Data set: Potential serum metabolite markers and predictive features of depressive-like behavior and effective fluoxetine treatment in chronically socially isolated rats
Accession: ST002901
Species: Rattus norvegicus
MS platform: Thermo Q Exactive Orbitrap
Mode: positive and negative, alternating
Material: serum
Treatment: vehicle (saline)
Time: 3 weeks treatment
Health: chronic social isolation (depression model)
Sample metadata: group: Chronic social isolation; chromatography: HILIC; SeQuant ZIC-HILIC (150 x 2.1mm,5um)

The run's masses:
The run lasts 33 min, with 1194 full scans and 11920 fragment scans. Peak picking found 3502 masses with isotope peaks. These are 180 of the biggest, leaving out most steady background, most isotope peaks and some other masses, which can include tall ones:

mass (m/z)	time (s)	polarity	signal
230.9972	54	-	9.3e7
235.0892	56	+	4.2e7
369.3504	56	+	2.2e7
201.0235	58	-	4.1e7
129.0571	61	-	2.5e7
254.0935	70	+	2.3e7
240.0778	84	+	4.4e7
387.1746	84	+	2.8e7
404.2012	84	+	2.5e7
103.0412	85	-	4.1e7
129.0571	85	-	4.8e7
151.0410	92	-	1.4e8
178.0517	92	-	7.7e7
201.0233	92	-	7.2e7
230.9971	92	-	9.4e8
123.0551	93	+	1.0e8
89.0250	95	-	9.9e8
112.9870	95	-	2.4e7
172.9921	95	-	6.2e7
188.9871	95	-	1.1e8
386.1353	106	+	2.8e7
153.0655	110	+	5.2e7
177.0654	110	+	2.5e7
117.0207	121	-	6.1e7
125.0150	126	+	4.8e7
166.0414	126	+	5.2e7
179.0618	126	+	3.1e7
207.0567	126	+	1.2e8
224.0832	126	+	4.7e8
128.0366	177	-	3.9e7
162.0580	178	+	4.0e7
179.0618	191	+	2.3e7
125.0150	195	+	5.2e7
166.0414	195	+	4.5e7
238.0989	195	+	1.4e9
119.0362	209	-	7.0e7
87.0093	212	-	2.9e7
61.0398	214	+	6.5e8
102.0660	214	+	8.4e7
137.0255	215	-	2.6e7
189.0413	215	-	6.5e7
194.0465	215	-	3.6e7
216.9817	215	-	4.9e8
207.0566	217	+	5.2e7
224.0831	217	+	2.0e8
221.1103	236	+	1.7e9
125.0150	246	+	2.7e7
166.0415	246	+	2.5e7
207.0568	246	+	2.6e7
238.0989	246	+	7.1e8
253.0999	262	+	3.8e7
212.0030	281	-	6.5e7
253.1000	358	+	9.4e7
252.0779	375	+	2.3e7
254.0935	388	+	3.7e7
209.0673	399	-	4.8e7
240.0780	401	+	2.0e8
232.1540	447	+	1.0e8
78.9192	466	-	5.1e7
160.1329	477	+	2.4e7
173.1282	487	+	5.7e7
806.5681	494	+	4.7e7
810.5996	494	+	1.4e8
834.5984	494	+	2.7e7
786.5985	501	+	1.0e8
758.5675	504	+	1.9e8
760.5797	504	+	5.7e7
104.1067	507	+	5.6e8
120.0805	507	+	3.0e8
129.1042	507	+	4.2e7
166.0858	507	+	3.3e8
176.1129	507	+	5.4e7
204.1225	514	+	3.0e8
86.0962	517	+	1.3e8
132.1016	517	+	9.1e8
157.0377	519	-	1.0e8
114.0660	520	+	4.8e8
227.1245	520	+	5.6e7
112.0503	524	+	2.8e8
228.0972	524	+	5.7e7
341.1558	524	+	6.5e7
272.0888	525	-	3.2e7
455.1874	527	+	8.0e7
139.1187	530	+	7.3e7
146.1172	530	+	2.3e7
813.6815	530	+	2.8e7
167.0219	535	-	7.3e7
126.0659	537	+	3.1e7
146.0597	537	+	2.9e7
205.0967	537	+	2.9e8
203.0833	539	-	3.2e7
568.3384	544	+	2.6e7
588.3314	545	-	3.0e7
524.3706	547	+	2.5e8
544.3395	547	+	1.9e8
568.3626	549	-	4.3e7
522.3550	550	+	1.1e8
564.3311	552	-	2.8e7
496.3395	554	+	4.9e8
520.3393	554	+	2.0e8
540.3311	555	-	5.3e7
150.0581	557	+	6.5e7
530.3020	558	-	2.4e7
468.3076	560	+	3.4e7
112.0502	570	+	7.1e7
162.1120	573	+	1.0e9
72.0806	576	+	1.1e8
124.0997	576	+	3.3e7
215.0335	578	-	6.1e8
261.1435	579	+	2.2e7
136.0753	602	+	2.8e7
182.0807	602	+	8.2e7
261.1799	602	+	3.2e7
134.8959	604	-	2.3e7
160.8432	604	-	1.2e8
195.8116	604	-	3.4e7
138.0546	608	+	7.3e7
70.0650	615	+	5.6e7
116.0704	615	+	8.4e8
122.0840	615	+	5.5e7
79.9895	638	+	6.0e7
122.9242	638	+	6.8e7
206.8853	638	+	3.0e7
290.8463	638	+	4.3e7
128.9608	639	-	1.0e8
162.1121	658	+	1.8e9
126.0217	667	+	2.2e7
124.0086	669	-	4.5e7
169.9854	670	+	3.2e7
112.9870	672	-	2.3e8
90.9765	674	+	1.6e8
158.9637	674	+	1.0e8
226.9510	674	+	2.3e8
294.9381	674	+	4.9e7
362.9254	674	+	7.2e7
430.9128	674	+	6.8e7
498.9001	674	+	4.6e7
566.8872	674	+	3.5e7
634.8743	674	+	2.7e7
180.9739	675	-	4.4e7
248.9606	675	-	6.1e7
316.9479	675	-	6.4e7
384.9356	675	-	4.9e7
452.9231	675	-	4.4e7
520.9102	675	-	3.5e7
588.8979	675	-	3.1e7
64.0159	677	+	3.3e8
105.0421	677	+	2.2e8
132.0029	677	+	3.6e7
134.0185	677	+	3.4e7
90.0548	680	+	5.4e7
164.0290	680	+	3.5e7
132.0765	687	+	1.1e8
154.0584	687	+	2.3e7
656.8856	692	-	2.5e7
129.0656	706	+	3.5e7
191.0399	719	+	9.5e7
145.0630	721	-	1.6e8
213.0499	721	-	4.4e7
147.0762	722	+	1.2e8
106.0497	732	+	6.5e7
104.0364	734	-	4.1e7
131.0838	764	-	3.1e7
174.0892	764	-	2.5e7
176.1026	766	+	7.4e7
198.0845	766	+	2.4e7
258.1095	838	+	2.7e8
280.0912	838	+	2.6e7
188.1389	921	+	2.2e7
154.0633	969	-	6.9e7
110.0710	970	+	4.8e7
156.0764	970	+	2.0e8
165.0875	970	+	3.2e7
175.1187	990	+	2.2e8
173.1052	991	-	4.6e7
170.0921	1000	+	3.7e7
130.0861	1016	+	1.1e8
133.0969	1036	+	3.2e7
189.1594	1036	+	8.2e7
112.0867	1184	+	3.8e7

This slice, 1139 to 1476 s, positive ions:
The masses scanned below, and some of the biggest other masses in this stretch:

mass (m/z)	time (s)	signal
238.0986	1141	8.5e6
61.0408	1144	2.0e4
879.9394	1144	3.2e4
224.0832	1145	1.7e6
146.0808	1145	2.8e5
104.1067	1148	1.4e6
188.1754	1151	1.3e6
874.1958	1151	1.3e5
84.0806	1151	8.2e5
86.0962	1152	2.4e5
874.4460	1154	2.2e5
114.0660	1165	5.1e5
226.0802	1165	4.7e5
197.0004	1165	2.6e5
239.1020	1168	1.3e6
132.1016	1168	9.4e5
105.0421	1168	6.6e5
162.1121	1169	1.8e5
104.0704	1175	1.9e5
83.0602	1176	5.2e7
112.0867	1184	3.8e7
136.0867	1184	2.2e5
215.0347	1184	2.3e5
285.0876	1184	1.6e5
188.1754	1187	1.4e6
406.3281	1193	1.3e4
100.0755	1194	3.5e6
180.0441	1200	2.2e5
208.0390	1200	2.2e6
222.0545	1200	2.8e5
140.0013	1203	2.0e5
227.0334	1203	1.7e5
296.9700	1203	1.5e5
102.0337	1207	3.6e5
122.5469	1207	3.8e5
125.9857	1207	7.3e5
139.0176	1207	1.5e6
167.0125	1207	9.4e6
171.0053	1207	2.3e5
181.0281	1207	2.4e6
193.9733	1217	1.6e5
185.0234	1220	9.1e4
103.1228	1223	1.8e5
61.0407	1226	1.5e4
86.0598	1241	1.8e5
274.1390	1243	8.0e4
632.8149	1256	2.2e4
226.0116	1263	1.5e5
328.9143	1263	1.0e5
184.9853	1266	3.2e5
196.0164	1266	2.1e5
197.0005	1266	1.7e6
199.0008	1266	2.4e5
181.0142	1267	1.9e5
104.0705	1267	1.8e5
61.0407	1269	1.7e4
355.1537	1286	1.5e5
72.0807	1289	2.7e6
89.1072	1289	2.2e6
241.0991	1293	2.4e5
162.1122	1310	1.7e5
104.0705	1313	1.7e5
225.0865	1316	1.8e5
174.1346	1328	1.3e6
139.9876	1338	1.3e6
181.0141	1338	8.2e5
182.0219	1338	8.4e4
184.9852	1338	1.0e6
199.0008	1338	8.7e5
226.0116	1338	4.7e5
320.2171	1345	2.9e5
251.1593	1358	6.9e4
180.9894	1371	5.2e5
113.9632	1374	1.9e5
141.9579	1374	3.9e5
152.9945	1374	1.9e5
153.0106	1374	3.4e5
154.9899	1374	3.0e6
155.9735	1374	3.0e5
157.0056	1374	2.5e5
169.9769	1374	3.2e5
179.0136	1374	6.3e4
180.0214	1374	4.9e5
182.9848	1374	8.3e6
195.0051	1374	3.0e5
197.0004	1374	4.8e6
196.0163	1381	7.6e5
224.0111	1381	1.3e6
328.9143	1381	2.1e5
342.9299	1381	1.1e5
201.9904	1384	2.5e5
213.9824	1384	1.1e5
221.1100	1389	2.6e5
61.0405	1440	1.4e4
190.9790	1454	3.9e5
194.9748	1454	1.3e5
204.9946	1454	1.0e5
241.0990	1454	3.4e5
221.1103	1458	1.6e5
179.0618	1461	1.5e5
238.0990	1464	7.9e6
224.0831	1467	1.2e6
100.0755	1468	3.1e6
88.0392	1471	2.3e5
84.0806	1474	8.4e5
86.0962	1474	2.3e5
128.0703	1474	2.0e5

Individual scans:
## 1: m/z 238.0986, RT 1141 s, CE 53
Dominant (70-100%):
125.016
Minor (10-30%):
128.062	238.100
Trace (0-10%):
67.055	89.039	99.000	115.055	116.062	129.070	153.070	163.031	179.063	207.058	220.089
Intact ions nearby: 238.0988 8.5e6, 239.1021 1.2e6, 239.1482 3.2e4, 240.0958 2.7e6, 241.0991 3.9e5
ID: Ketamine, C13H16ClNO, [M+H]+, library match (level 2). SMILES CNC1(c2ccccc2Cl)CCCCC1=O. Belongs to Benzenoids > Benzene and substituted derivatives.
Assigned peaks: 238.100 C13H17ClNO+ (precursor); 163.031 C10H8Cl+ loss of C3H9NO; 129.070 C10H9+; 128.062 C10H8+•; 125.016 C7H6Cl+ chlorobenzyl; 115.055 C9H7+; 99.000 C5H4Cl+; 89.039 C7H5+; 67.055 C5H7+

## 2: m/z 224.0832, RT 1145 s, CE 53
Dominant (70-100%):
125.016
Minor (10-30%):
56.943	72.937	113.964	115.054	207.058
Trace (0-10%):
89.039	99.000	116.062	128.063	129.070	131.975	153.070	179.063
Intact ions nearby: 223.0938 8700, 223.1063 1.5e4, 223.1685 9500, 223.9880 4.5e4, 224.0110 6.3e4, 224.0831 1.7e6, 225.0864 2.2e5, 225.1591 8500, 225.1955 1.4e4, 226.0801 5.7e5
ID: Composition C12H15ClNO+; not identified further. Class: Benzene and substituted derivatives.
Assigned peaks: 207.058 C12H12ClO+ loss of NH3; 179.063 C11H12Cl+ loss of CH3NO; 129.070 C10H9+ loss of C2H6ClNO; 125.016 C7H6Cl+ loss of C5H9NO; 115.054 C9H7+; 99.000 C5H4Cl+; 89.039 C7H5+

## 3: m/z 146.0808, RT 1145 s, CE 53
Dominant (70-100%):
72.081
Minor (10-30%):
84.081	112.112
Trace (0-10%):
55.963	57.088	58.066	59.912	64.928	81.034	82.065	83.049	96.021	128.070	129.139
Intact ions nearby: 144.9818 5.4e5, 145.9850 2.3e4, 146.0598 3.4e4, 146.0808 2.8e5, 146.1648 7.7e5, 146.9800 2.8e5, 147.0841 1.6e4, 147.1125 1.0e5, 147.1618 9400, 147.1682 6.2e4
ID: Ion C6H12NO3+, likely [M+H]+ of C6H11NO3; structure open. Class: Carboxylic acids and derivatives.
Assigned peaks: 84.081 C5H10N+ loss of CH2O3; 72.081 C4H10N+ loss of C2H2O3; 58.066 C3H8N+ loss of C3H4O3

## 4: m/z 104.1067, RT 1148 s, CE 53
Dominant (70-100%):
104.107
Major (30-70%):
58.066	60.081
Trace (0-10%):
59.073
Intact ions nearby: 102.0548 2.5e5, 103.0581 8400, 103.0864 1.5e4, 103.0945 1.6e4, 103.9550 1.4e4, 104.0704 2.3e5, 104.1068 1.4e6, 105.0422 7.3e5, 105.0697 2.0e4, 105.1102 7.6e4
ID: Best structure, with high confidence: Choline, C[N+](C)(C)CCO (C5H14NO, [M]+). Class: Organonitrogen compounds.
Chance of each structure for C5H14NO [M]+: Choline, C[N+](C)(C)CCO: 0.92; something else: 0.08
Assigned peaks: 104.107 C5H14NO+ (precursor); 60.081 C3H10N+ protonated trimethylamine; 58.066 C3H8N+ dimethyliminium

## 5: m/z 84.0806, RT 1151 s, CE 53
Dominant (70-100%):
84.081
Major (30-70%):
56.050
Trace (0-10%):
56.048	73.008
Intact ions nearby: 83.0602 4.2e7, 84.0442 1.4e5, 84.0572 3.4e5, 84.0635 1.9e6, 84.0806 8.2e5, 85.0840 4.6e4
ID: Composition C5H10N+; not identified further.
Chance of each structure for C5H9N [M+H]+: Pentanenitrile, CCCCC#N: 0.33; 2-Methylbutyronitrile, CCC(C)C#N: 0.08; 1,2,3,6-Tetrahydropyridine, C1=CCNCC1: 0.08; something else: 0.51
Assigned peaks: 84.081 C5H10N+ (precursor); 56.050 C3H6N+ loss of C2H4

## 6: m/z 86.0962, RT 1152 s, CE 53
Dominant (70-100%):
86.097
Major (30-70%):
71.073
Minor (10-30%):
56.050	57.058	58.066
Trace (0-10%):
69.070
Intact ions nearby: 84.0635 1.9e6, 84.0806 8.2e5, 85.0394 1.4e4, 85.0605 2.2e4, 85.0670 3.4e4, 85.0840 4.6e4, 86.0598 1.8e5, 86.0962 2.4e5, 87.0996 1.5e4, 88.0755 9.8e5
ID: Composition C5H12N+; not identified further. Class: Organonitrogen compounds.
Assigned peaks: 86.097 C5H12N+ (precursor); 69.070 C5H9+ loss of NH3; 58.066 C3H8N+ loss of C2H4; 56.050 C3H6N+ loss of C2H6

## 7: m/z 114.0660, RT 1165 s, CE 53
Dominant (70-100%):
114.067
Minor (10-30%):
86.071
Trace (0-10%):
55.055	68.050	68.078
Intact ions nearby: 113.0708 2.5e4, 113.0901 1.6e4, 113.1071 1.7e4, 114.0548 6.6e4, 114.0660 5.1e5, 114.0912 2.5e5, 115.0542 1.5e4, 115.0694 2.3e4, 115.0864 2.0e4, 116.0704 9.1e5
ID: Ion C4H8N3O+, likely [M+H]+ of C4H7N3O; structure open.

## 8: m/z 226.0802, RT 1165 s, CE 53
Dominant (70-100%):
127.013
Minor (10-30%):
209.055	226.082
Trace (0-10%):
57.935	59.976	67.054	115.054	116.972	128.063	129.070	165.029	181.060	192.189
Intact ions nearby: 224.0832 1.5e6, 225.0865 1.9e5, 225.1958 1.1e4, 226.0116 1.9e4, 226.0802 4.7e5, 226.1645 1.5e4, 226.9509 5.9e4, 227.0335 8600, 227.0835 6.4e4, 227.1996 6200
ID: Composition C12H15ClNO+; not identified further. What was isolated is the M+2 isotope of that ion.

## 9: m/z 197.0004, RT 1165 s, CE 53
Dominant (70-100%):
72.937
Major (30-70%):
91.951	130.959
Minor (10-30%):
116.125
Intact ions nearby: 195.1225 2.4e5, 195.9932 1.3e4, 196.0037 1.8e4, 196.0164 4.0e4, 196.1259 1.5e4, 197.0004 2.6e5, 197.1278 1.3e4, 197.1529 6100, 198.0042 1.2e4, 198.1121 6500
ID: Reads as inorganic or metal-containing ion.

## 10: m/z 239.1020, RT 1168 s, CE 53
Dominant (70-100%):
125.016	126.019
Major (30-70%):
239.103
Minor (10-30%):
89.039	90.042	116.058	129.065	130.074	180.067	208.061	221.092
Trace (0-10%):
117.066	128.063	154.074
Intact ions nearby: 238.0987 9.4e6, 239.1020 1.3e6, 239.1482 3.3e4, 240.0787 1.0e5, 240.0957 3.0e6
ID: Composition C13H17ClNO+; not identified further. What was isolated is the M+1 isotope of that ion.

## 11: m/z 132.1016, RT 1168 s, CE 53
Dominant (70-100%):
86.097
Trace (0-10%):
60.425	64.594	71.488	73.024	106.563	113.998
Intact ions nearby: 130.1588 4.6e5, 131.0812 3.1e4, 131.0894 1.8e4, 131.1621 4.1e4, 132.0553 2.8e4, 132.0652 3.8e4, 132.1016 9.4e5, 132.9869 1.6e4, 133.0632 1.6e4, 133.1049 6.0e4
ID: Ion C6H14NO2+, likely [M+H]+ of C6H13NO2; structure open. Class: Carboxylic acids and derivatives.
Chance of each structure for C6H13NO2 [M+H]+: Isoleucine, CCC(C)C(N)C(=O)O: 0.27; Leucine, CC(C)CC(N)C(=O)O: 0.06; something else: 0.67
Assigned peaks: 86.097 C5H12N+ loss of CH2O2

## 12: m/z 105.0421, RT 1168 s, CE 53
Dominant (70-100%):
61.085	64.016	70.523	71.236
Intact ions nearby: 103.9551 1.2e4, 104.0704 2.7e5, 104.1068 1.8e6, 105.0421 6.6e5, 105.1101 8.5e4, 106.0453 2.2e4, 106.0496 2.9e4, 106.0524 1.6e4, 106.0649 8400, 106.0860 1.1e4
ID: Ion formula probably C4H6N2Na+. This ion alone may not settle the call.

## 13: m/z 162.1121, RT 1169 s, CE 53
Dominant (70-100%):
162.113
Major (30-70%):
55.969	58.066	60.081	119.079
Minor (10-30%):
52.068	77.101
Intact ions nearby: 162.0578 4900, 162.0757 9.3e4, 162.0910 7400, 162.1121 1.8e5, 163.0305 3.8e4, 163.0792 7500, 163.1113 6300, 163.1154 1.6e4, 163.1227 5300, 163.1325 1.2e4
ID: Composition C7H16NO3+; not identified further.

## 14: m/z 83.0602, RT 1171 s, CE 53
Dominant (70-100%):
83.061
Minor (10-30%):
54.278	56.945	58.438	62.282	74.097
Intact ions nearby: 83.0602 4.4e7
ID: Composition C4H7N2+; not identified further. A better scan would help confirm this.

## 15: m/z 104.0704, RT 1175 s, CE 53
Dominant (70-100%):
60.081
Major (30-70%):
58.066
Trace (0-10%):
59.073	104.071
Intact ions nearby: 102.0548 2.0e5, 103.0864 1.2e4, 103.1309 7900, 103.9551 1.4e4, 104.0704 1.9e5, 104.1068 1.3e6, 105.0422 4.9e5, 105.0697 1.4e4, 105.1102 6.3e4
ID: Ion C4H10NO2+, likely [M+H]+ of C4H9NO2; structure open. The spectrum may be mixed.
Assigned peaks: 104.071 C4H10NO2+ (precursor); 60.081 C3H10N+ loss of CO2; 58.066 C3H8N+ loss of CH2O2

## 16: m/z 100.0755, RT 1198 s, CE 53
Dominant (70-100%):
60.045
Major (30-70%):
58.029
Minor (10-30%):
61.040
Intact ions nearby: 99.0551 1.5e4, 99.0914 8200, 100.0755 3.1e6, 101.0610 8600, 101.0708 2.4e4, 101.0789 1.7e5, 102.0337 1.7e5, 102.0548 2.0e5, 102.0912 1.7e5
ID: Composition C5H10NO+; not identified further.
Assigned peaks: 60.045 C2H6NO+ loss of C3H4; 58.029 C2H4NO+ loss of C3H6

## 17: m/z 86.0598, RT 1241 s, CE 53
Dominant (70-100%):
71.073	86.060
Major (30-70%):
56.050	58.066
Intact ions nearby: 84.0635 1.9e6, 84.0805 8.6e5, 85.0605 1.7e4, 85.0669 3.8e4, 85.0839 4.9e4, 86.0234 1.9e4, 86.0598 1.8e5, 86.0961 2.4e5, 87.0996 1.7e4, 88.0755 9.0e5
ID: Ion C4H8NO+, likely [M+H]+ of C4H7NO; structure open. The spectrum may be mixed.

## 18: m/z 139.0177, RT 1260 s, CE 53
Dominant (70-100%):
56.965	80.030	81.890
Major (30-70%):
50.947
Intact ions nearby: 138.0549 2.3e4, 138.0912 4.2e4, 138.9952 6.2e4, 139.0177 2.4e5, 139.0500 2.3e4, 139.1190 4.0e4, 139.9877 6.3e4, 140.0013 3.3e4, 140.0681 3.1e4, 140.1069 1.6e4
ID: Reads as inorganic or metal-containing ion.

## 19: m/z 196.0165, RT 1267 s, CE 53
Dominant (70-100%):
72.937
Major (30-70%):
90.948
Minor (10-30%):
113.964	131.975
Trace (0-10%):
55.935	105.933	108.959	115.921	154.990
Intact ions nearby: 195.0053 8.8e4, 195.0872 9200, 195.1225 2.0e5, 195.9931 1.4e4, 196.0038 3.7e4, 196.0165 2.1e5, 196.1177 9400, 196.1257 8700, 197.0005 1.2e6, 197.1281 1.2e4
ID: Reads as inorganic or metal-containing ion.

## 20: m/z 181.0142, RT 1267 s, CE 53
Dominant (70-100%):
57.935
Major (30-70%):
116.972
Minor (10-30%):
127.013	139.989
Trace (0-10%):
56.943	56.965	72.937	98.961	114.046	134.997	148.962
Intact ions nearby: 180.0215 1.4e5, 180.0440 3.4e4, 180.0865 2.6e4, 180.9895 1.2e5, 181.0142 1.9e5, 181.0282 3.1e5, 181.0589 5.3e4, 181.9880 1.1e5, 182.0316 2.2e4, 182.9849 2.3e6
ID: Reads as inorganic or metal-containing ion. The spectrum may be mixed.

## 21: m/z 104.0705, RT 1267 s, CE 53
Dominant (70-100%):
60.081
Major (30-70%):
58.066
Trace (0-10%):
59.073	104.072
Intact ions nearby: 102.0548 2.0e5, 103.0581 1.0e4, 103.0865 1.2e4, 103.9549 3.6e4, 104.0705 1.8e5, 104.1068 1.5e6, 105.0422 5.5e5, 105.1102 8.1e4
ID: Ion C4H10NO2+, likely [M+H]+ of C4H9NO2; structure open. The spectrum may be mixed.
Assigned peaks: 104.072 C4H10NO2+ (precursor); 60.081 C3H10N+ loss of CO2; 58.066 C3H8N+ loss of CH2O2

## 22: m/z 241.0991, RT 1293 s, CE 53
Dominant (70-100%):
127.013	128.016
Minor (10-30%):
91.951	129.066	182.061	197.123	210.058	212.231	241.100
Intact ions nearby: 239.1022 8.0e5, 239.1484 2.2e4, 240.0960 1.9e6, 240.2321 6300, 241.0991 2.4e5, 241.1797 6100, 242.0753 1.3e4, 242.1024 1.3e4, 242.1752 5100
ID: Neutral losses: CH5N to 210.058.

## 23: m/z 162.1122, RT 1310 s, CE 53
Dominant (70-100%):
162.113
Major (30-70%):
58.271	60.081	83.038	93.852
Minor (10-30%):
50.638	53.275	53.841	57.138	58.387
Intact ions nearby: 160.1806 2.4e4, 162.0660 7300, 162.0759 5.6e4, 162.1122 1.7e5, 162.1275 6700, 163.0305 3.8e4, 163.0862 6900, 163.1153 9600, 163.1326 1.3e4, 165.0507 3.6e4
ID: Composition C7H16NO3+; not identified further. A better scan would help confirm this. Some main peaks are unassigned, so the spectrum may be mixed.

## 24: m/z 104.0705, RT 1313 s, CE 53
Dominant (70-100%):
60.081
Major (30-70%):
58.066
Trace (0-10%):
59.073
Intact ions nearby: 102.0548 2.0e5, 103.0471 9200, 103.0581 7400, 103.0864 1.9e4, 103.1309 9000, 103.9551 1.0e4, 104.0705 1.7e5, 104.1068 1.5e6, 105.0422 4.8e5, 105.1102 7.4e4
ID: Ion C4H10NO2+, likely [M+H]+ of C4H9NO2; structure open. The spectrum may be mixed.
Assigned peaks: 60.081 C3H10N+ loss of CO2; 58.066 C3H8N+ loss of CH2O2

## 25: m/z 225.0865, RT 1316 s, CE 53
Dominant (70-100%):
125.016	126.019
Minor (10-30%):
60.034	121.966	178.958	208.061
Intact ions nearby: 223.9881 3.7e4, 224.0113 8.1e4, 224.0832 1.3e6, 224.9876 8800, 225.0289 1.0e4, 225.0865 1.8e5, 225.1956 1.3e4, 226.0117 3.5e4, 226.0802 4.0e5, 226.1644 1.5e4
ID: Composition C12H15ClNO+; not identified further. What was isolated is the M+1 isotope of that ion.

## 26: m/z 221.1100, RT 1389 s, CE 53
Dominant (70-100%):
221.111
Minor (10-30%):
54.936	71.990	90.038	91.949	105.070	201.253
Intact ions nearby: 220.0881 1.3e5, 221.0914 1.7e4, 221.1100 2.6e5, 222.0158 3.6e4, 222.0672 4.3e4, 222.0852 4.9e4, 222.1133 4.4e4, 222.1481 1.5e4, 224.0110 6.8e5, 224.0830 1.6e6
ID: [M+H]+ of C12H16N2S: Xylazine, Cc1cccc(C)c1NC1=NCCCS1, or an isomer much like it. Class: Benzene and substituted derivatives.
Chance of each structure for C12H16N2S [M+H]+: Xylazine, Cc1cccc(C)c1NC1=NCCCS1: 0.45; something else: 0.55
Assigned peaks: 221.111 C12H17N2S+ (precursor); 105.070 C8H9+; 90.038 C3H8NS+; 71.990 C2H2NS+

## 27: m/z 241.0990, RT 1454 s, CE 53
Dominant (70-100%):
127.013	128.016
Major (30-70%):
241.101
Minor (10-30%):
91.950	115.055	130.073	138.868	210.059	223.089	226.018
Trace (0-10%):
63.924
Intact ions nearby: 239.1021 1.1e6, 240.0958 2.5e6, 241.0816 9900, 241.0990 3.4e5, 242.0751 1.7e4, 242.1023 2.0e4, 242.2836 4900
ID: Neutral losses: H2O to 223.089, CH5N to 210.059.

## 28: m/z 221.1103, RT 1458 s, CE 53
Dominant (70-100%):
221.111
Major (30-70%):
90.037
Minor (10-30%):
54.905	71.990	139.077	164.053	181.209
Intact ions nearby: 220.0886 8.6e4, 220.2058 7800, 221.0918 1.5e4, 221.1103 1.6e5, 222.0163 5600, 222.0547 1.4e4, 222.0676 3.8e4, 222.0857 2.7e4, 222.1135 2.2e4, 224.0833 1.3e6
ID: [M+H]+ of C12H16N2S: Xylazine, Cc1cccc(C)c1NC1=NCCCS1, or an isomer much like it. Class: Benzene and substituted derivatives.
Chance of each structure for C12H16N2S [M+H]+: Xylazine, Cc1cccc(C)c1NC1=NCCCS1: 0.44; something else: 0.56
Assigned peaks: 221.111 C12H17N2S+ (precursor); 164.053 C9H10NS+ loss of C3H7N; 90.037 C3H8NS+; 71.990 C2H2NS+

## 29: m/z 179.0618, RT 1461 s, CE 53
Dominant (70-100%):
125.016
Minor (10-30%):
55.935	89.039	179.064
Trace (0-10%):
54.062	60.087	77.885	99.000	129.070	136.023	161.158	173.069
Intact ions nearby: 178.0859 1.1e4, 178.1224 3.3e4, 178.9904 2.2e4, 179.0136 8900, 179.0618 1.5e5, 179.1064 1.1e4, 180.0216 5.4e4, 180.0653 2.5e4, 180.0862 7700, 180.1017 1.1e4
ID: Composition C11H12Cl+; not identified further. Class: Benzene and substituted derivatives.
Assigned peaks: 179.064 C11H12Cl+ (precursor); 129.070 C10H9+ loss of CH3Cl; 125.016 C7H6Cl+ loss of C4H6; 99.000 C5H4Cl+ loss of C6H8; 89.039 C7H5+ loss of C4H7Cl

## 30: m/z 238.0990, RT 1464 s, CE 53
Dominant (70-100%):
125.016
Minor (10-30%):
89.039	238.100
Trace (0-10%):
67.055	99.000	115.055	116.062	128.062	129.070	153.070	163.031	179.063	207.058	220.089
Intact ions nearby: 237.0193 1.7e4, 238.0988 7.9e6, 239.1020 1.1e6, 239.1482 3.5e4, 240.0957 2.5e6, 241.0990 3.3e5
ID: Neutral formula C13H16ClNO ([M+H]+); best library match Ketamine, SMILES CNC1(c2ccccc2Cl)CCCCC1=O. (Benzenoids / Benzene and substituted derivatives).
Assigned peaks: 238.100 C13H17ClNO+ (precursor); 163.031 C10H8Cl+ loss of C3H9NO; 129.070 C10H9+; 125.016 C7H6Cl+ chlorobenzyl; 115.055 C9H7+; 99.000 C5H4Cl+; 89.039 C7H5+; 67.055 C5H7+

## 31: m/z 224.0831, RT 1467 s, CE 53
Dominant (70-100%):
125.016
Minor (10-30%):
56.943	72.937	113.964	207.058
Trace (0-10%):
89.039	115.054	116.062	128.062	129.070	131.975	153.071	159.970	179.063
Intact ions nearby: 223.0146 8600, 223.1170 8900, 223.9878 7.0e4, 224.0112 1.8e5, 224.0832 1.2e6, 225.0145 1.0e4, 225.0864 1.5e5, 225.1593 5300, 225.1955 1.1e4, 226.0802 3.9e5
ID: Composition C12H15ClNO+; not identified further. Class: Benzene and substituted derivatives.
Assigned peaks: 207.058 C12H12ClO+ loss of NH3; 179.063 C11H12Cl+ loss of CH3NO; 129.070 C10H9+ loss of C2H6ClNO; 125.016 C7H6Cl+ loss of C5H9NO; 115.054 C9H7+; 89.039 C7H5+

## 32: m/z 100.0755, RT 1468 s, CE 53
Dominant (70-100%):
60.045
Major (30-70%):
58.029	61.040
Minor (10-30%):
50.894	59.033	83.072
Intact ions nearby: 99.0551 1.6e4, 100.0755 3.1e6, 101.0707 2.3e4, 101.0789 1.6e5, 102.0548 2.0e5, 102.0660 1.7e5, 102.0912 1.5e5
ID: Composition C5H10NO+; not identified further.
Assigned peaks: 60.045 C2H6NO+ loss of C3H4; 58.029 C2H4NO+ loss of C3H6

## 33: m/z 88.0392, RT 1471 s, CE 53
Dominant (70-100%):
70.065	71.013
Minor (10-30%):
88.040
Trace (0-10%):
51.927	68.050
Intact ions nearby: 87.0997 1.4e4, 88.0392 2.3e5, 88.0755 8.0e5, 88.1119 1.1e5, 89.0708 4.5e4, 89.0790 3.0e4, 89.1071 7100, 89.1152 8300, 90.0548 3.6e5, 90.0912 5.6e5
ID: Composition C3H6NO2+; not identified further.
Assigned peaks: 88.040 C3H6NO2+ (precursor); 71.013 C3H3O2+ loss of NH3

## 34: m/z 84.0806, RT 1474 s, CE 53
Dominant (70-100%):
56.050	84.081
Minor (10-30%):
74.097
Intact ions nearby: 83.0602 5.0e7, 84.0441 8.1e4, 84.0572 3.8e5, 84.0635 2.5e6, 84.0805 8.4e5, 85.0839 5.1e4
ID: Composition C5H10N+; not identified further.
Chance of each structure for C5H11NO [M+H-H2O]+: N-Butylformamide, CCCCNC=O: 0.17; Diethylformamide, CCN(C=O)CC: 0.03; something else: 0.80
Assigned peaks: 84.081 C5H10N+ (precursor); 56.050 C3H6N+ loss of C2H4

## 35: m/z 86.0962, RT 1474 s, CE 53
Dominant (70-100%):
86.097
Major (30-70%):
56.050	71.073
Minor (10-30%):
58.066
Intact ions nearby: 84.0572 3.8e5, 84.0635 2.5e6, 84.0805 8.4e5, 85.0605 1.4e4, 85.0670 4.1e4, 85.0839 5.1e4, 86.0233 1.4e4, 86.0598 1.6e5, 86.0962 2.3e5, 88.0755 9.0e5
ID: Composition C5H12N+; not identified further. Class: Organonitrogen compounds.
Assigned peaks: 86.097 C5H12N+ (precursor); 58.066 C3H8N+ loss of C2H4; 56.050 C3H6N+ loss of C2H6

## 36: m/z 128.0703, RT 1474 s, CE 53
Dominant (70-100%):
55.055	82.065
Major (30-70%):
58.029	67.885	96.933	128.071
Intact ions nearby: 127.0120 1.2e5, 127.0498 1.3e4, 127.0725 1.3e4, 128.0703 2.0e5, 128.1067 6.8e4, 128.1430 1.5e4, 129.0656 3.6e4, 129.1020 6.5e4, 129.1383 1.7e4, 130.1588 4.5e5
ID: Composition C6H10NO2+; not identified further.
Chance of each structure for C6H9NO2 [M+H]+: 2,3,4,5-tetrahydropyridine-2-carboxylic acid, O=C(O)C1CCCC=N1: 0.24; 4-Methylene-proline, C=C1CNC(C(=O)O)C1: 0.10; 3-azabicyclo[3.1.0]hexane-2-carboxylic acid, O=C(O)C1NCC2CC21: 0.04; something else: 0.62
Assigned peaks: 128.071 C6H10NO2+ (precursor); 82.065 C5H8N+ loss of CH2O2; 58.029 C2H4NO+ loss of C4H6O; 55.055 C4H7+ loss of C2H3NO2

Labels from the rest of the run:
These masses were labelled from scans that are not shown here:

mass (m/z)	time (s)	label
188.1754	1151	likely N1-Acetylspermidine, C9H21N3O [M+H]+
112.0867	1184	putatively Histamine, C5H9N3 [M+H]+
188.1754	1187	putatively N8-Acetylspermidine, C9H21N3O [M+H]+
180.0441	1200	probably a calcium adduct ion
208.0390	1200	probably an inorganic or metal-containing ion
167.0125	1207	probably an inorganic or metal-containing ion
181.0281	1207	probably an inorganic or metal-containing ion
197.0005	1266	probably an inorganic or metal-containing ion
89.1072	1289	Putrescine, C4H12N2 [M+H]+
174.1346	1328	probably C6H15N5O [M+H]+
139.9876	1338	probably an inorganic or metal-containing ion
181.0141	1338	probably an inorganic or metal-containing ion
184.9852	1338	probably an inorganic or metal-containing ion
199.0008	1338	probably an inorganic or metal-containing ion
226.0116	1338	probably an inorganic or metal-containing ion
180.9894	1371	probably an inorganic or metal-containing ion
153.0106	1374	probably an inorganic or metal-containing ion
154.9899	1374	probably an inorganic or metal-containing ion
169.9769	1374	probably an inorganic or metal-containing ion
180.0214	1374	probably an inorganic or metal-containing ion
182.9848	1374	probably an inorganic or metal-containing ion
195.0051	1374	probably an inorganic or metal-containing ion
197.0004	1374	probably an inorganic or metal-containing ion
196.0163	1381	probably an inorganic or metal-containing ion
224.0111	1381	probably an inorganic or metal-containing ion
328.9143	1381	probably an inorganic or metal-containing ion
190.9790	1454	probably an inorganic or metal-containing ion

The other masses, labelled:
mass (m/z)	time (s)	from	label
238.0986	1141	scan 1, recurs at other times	putatively Ketamine, C13H16ClNO [M+H]+ (perhaps background, or a peak's tail)
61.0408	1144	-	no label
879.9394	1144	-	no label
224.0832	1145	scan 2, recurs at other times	C12H15ClNO+ (perhaps background, or a peak's tail)
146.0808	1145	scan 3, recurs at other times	probably C6H11NO3 [M+H]+ (perhaps background, or a peak's tail)
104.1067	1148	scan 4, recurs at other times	Choline, C5H14NO [M]+ (perhaps background, or a peak's tail)
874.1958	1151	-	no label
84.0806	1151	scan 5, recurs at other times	C5H10N+ (perhaps background, or a peak's tail)
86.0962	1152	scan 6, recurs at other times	C5H12N+ (perhaps background, or a peak's tail)
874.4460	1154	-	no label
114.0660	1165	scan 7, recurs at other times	probably C4H7N3O [M+H]+ (perhaps background, or a peak's tail)
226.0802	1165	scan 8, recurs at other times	perhaps an isotope peak of C12H15ClNO+ (perhaps background, or a peak's tail)
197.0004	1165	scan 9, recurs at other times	probably an inorganic or metal-containing ion (perhaps background, or a peak's tail)
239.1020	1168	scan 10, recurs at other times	perhaps an isotope peak of C13H17ClNO+ (perhaps background, or a peak's tail)
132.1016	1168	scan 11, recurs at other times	probably C6H13NO2 [M+H]+ (perhaps background, or a peak's tail)
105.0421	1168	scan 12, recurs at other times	tentatively C4H6N2Na+ (perhaps background, or a peak's tail)
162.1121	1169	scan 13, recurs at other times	probably C7H16NO3+ (perhaps background, or a peak's tail)
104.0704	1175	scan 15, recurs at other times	probably C4H9NO2 [M+H]+ (the spectrum may be mixed) (perhaps background, or a peak's tail)
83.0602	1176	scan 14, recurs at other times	probably C4H7N2+ (perhaps background, or a peak's tail)
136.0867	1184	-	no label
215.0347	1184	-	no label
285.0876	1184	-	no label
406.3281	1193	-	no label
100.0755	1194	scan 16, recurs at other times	C5H10NO+ (perhaps background, or a peak's tail)
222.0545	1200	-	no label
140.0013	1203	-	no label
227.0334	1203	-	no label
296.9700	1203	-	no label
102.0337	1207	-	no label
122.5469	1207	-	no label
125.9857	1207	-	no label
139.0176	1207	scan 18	probably an inorganic or metal-containing ion
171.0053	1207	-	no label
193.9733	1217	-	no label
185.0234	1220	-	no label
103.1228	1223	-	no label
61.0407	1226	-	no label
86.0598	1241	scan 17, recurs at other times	probably C4H7NO [M+H]+ (the spectrum may be mixed) (perhaps background, or a peak's tail)
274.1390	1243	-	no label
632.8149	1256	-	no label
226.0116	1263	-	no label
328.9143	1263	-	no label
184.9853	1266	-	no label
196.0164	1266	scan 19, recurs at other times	probably an inorganic or metal-containing ion (perhaps background, or a peak's tail)
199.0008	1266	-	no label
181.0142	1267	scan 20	probably an inorganic or metal-containing ion
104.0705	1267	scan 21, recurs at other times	probably C4H9NO2 [M+H]+ (the spectrum may be mixed) (perhaps background, or a peak's tail)
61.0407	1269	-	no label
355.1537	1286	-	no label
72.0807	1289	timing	probably [M+H-NH3]+ of the molecule that gives 89.1072 (Putrescine)
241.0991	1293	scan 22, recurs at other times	no label (perhaps background, or a peak's tail)
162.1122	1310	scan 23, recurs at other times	probably C7H16NO3+ (the spectrum may be mixed) (perhaps background, or a peak's tail)
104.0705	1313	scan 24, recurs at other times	probably C4H9NO2 [M+H]+ (the spectrum may be mixed) (perhaps background, or a peak's tail)
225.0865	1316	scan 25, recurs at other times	perhaps an isotope peak of C12H15ClNO+ (perhaps background, or a peak's tail)
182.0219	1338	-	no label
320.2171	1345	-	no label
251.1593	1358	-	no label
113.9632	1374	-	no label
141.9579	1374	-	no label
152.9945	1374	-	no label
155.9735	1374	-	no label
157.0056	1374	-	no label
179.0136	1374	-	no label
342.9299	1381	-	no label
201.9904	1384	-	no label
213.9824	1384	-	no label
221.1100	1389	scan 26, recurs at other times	Xylazine or an isomer, C12H16N2S [M+H]+ (perhaps background, or a peak's tail)
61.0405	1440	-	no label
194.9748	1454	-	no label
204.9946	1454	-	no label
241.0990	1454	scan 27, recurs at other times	no label (perhaps background, or a peak's tail)
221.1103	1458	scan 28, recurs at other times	Xylazine or an isomer, C12H16N2S [M+H]+ (perhaps background, or a peak's tail)
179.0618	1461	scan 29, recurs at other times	C11H12Cl+ (perhaps background, or a peak's tail)
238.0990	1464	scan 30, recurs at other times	putatively Ketamine, C13H16ClNO [M+H]+ (perhaps background, or a peak's tail)
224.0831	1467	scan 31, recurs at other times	C12H15ClNO+ (perhaps background, or a peak's tail)
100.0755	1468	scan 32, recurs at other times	C5H10NO+ (perhaps background, or a peak's tail)
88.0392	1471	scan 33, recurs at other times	C3H6NO2+ (perhaps background, or a peak's tail)
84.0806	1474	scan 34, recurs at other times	C5H10N+ (perhaps background, or a peak's tail)
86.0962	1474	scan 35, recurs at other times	C5H12N+ (perhaps background, or a peak's tail)
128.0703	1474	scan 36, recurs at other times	C6H10NO2+ (perhaps background, or a peak's tail)

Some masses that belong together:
- At 1289 s, 2 masses probably come from one molecule, Putrescine (C4H12N2): 89.1072 [M+H]+ and 72.0807 [M+H-NH3]+.